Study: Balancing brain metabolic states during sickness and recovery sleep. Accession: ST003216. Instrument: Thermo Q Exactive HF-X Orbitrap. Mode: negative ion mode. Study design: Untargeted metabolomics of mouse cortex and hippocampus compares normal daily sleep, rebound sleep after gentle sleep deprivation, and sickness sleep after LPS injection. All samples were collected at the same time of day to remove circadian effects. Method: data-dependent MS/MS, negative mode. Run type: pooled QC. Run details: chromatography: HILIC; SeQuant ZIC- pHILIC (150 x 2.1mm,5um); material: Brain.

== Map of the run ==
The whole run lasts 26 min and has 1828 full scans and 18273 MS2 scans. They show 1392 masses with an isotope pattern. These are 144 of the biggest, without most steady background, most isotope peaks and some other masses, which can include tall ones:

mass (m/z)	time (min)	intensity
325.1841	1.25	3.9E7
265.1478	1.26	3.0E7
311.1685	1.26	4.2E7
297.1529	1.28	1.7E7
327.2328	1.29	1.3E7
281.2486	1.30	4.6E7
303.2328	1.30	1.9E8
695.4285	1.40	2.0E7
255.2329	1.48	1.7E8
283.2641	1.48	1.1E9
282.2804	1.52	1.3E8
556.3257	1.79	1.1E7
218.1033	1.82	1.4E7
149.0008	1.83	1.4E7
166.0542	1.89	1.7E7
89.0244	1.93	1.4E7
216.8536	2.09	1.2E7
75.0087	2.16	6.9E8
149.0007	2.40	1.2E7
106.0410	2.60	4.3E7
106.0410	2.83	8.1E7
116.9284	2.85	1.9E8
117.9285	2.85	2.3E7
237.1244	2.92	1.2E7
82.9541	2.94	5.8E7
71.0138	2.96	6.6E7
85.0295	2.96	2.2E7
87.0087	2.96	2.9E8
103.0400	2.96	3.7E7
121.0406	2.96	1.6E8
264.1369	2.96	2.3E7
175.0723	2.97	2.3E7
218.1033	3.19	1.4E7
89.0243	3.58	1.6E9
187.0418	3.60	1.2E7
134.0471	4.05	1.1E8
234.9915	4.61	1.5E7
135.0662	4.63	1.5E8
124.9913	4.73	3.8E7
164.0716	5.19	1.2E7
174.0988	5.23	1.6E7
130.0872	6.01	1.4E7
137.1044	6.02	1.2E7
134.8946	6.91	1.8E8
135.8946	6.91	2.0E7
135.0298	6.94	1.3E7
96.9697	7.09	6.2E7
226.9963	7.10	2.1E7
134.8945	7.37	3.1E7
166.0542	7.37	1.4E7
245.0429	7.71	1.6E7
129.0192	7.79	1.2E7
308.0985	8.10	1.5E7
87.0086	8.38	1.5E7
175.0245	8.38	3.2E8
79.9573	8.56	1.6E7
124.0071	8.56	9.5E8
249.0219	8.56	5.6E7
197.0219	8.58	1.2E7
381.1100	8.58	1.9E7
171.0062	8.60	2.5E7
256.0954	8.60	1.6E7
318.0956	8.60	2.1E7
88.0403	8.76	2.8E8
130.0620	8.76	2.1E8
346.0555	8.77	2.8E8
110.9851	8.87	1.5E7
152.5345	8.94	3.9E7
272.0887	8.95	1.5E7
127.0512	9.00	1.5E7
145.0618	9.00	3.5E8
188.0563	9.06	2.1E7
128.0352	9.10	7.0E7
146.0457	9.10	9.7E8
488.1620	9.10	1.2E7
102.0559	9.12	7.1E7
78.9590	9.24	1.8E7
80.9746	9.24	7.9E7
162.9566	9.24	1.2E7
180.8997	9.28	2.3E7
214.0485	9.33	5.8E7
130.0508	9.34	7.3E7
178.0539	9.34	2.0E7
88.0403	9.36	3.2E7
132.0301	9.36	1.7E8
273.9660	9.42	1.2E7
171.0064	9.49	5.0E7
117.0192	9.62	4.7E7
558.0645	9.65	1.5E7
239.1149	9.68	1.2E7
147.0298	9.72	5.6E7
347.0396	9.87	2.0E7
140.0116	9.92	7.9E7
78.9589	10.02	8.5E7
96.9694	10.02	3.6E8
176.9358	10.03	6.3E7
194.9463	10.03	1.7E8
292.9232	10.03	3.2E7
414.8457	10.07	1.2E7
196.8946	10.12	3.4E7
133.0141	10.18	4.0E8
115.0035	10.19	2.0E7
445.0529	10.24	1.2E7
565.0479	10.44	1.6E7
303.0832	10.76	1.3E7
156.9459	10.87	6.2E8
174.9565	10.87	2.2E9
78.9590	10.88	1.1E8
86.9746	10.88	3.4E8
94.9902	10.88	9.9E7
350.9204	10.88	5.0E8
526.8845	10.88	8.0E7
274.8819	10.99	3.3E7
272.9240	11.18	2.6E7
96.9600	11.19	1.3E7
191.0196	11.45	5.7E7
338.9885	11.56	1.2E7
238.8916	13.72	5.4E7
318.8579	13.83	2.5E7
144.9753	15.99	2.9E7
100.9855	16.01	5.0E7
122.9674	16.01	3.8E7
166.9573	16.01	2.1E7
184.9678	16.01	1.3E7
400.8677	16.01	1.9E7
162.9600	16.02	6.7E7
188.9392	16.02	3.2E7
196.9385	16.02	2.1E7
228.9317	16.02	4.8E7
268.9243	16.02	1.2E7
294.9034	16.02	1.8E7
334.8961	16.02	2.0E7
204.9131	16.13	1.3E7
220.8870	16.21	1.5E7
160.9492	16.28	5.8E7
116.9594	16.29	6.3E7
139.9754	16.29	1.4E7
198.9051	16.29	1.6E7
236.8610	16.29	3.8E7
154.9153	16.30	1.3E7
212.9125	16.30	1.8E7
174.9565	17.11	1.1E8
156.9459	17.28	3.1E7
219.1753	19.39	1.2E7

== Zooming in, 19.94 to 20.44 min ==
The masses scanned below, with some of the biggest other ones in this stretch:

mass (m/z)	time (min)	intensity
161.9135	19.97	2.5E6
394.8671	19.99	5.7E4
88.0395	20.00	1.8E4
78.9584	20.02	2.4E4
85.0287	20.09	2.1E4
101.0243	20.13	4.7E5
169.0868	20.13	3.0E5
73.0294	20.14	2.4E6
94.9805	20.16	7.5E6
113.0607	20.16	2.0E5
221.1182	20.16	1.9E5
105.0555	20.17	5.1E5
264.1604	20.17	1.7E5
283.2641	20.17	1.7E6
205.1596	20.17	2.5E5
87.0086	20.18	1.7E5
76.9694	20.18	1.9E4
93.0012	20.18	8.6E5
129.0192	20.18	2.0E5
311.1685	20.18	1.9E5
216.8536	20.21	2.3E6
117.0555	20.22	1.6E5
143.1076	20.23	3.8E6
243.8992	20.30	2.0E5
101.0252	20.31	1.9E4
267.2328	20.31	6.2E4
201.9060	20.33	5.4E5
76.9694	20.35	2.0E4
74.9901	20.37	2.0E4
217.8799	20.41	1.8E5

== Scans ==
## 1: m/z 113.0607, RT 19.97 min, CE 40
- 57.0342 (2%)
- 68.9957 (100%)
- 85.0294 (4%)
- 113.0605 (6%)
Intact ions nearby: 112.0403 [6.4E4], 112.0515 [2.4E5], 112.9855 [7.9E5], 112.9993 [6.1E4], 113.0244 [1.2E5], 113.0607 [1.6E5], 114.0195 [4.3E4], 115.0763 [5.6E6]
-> Likely formula C6H10O2 ([M-H]-, ion C6H9O2-). Much of the strong signal is not assigned to this ion. The spectrum may be mixed.

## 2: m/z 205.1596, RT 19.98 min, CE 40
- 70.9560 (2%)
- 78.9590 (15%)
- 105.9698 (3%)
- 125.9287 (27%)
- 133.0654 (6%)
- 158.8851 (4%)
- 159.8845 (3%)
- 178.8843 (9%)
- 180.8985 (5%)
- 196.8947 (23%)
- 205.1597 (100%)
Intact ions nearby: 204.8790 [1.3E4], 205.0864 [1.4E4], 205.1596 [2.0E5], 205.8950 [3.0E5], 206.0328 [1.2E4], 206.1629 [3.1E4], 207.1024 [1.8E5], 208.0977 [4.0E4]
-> Best ion formula, uncertain: C14H21O-. The call may need more than this one scan.

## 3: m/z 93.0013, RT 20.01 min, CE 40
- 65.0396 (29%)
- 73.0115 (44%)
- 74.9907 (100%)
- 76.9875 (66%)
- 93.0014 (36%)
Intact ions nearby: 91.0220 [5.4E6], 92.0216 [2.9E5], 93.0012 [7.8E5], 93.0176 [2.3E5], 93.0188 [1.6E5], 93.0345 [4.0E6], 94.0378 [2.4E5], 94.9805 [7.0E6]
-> Best ion formula, uncertain: C2H5O2S-. Another ion of the same compound would help confirm this. The spectrum may be mixed.

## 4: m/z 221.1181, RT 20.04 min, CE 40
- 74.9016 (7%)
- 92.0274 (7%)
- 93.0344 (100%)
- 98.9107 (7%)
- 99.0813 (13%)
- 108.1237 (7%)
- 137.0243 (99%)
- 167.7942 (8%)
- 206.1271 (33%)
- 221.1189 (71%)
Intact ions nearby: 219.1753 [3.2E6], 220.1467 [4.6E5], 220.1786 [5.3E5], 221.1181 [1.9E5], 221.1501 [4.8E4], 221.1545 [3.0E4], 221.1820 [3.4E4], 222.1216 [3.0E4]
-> Tentatively Hexyl salicylate, CCCCCCOC(=O)c1ccccc1O or a related isomer (C13H18O3, [M-H]-).
Peak formulas, by exact mass: 93.0344 C6H5O-; 99.0813 C6H11O-; 137.0243 C7H5O3-; 221.1189 C13H17O3- (precursor)
Candidates for C13H18O3 [M-H]-, with the chance of each: Hexyl salicylate, CCCCCCOC(=O)c1ccccc1O, p=41%; none of these, p=59%

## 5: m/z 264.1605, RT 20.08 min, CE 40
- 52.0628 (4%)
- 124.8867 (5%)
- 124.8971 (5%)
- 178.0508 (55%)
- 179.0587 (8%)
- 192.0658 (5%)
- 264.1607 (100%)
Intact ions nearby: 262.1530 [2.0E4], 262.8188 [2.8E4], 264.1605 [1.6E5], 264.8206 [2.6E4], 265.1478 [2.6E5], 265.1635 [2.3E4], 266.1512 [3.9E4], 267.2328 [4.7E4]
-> Best ion formula, uncertain: C15H22NO3-.
Peak formulas, by exact mass: 178.0508 C9H8NO3-; 179.0587 C9H9NO3-•; 192.0658 C10H10NO3-; 264.1607 C15H22NO3- (precursor)

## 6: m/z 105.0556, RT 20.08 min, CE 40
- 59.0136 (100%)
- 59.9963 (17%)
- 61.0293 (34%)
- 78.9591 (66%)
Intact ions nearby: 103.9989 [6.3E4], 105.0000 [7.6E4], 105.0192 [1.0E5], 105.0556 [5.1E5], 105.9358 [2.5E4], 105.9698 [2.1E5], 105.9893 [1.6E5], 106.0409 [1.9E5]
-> Tentatively Diethylene glycol, OCCOCCO or a related isomer (C4H10O3, [M-H]-). Likely class: Organooxygen compounds.
Peak formulas, by exact mass: 59.0136 C2H3O2-; 61.0293 C2H5O2-
Candidates for C4H10O3 [M-H]-, with the chance of each: Diethylene glycol, OCCOCCO, p=47%; none of these, p=53%

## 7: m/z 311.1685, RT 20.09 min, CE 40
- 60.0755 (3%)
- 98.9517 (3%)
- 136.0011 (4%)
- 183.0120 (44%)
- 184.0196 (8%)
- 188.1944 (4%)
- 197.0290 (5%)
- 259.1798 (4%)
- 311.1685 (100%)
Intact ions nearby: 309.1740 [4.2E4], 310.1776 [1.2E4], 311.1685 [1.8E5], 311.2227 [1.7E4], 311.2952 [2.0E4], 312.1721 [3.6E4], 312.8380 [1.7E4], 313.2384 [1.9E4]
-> Best ion formula, uncertain: C17H27O3S-. A better scan would help confirm this.
Peak formulas, by exact mass: 183.0120 C8H7O3S-; 184.0196 C8H8O3S-•; 311.1685 C17H27O3S- (precursor)

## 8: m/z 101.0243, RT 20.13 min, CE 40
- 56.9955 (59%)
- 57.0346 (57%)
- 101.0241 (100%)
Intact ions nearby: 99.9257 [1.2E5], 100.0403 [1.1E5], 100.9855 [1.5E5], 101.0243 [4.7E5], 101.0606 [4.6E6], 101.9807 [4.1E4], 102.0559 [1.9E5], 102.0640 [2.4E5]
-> The ion is C4H5O3-. A better scan would help confirm this. The spectrum may be mixed.

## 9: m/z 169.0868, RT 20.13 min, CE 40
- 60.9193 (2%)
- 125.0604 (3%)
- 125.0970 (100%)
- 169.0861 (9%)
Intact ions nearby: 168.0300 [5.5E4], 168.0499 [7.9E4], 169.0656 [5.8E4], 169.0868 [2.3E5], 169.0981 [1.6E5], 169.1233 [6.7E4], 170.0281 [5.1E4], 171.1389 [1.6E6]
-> Likely formula C9H14O3 ([M-H]-, ion C9H13O3-). A better scan would help confirm this. The spectrum may be mixed.
Peak formulas, by exact mass: 125.0970 C8H13O-; 169.0861 C9H13O3- (precursor)
Candidates for C9H14O3 [M-H]-, with the chance of each: CC(=O)C1CC(C(=O)O)C1(C)C, p=5%; none of these, p=95%

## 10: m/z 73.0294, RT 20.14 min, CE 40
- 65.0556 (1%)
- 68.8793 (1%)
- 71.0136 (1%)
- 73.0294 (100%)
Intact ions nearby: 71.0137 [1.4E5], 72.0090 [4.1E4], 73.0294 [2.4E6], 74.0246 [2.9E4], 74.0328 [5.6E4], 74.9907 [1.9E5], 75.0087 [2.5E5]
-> Likely formula C3H6O2 ([M-H]-, ion C3H5O2-).

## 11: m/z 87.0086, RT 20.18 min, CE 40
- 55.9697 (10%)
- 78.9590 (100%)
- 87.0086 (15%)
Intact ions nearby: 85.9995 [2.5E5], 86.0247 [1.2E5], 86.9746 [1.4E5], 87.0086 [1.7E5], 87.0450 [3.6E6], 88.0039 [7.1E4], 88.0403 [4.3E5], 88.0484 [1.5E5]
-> The ion is C3H3O3-. A better scan would help confirm this. The spectrum may be mixed.

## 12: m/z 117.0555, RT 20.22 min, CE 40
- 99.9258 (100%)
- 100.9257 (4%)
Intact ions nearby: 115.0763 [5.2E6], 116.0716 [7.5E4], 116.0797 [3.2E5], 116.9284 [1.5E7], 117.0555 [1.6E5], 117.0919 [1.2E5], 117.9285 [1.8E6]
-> The ion is C5H9O3-. Another ion of the same compound would help confirm this. The spectrum may be mixed.

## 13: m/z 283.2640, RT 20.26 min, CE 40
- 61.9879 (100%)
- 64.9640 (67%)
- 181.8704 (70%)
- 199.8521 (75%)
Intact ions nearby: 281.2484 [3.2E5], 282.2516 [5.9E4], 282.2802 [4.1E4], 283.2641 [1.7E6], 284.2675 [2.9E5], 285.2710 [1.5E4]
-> The ion is C18H35O2-. Much of the strong signal is not assigned to this ion.

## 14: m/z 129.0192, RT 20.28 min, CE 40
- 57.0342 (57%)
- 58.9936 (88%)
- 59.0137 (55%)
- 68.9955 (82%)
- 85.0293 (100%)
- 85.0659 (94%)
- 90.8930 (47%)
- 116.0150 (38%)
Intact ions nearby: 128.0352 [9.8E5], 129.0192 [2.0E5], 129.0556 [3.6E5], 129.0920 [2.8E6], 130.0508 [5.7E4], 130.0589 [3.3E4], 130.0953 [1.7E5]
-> The ion is C5H5O4-. The spectrum may be mixed.

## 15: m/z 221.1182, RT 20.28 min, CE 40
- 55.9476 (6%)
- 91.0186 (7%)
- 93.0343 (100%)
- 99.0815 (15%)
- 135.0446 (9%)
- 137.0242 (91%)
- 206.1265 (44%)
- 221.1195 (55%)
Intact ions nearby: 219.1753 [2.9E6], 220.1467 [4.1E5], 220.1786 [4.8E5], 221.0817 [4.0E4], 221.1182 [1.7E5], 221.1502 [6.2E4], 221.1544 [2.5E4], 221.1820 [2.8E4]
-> Tentatively Hexyl salicylate, CCCCCCOC(=O)c1ccccc1O or a related isomer (C13H18O3, [M-H]-).
Peak formulas, by exact mass: 93.0343 C6H5O-; 99.0815 C6H11O-; 135.0446 C8H7O2-; 137.0242 C7H5O3-; 221.1195 C13H17O3- (precursor)
Candidates for C13H18O3 [M-H]-, with the chance of each: Hexyl salicylate, CCCCCCOC(=O)c1ccccc1O, p=41%; none of these, p=59%

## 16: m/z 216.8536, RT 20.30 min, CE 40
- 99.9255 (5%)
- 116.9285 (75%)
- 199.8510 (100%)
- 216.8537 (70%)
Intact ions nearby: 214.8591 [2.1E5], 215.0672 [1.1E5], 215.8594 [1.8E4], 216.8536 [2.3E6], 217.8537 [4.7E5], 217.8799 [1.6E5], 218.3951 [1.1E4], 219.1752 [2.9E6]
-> Likely inorganic or metal-containing ion.

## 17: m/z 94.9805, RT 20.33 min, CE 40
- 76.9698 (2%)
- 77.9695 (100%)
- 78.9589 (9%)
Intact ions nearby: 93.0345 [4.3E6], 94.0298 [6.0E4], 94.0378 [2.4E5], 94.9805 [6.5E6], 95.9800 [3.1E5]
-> Best ion formula, uncertain: CH3O3S-. The call may need more than this one scan. Much of the strong signal is not assigned to this ion.

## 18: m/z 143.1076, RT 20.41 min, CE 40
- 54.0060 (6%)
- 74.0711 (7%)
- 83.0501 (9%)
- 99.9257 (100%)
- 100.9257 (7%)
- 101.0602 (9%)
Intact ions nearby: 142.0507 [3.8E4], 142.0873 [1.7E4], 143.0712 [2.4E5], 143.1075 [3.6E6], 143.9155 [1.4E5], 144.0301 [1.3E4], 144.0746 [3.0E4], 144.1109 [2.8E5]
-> Likely formula C8H16O2 ([M-H]-, ion C8H15O2-). Much of the strong signal is not assigned to this ion.

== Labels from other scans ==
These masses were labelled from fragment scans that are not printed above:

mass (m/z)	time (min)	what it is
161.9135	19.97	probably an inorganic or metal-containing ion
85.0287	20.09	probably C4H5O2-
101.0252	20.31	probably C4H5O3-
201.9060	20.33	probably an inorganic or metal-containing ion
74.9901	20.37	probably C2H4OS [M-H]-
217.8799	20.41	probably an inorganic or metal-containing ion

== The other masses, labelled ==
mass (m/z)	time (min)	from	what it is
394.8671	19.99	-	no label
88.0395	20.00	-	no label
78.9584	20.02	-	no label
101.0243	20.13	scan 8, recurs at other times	probably C4H5O3- (the spectrum may be mixed) (perhaps background, or a peak's tail)
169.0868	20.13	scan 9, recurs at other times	probably C9H14O3 [M-H]- (the spectrum may be mixed) (perhaps background, or a peak's tail)
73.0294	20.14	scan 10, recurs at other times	probably C3H6O2 [M-H]- (perhaps background, or a peak's tail)
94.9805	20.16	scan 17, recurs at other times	tentatively CH3O3S- (the spectrum may be mixed) (perhaps background, or a peak's tail)
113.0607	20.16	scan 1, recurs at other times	probably C6H10O2 [M-H]- (the spectrum may be mixed) (perhaps background, or a peak's tail)
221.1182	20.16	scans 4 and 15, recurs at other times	tentatively Hexyl salicylate or an isomer, C13H18O3 [M-H]- (perhaps background, or a peak's tail)
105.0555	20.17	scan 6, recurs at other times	tentatively Diethylene glycol or an isomer, C4H10O3 [M-H]-, usually a lab contaminant (perhaps background, or a peak's tail)
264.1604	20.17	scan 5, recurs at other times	tentatively C15H22NO3- (perhaps background, or a peak's tail)
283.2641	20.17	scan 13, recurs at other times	probably C18H35O2- (the spectrum may be mixed) (perhaps background, or a peak's tail)
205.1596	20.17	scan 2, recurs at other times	tentatively C14H21O- (perhaps background, or a peak's tail)
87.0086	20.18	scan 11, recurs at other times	probably C3H3O3- (the spectrum may be mixed) (perhaps background, or a peak's tail)
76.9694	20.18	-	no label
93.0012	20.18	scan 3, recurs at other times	tentatively C2H5O2S- (the spectrum may be mixed) (perhaps background, or a peak's tail)
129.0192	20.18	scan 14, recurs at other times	probably C5H5O4- (the spectrum may be mixed) (perhaps background, or a peak's tail)
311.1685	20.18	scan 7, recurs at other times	tentatively C17H27O3S- (perhaps background, or a peak's tail)
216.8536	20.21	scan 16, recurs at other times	probably an inorganic or metal-containing ion (perhaps background, or a peak's tail)
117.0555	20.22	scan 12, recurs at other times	probably C5H9O3- (the spectrum may be mixed) (perhaps background, or a peak's tail)
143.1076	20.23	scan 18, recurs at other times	probably C8H16O2 [M-H]- (the spectrum may be mixed) (perhaps background, or a peak's tail)
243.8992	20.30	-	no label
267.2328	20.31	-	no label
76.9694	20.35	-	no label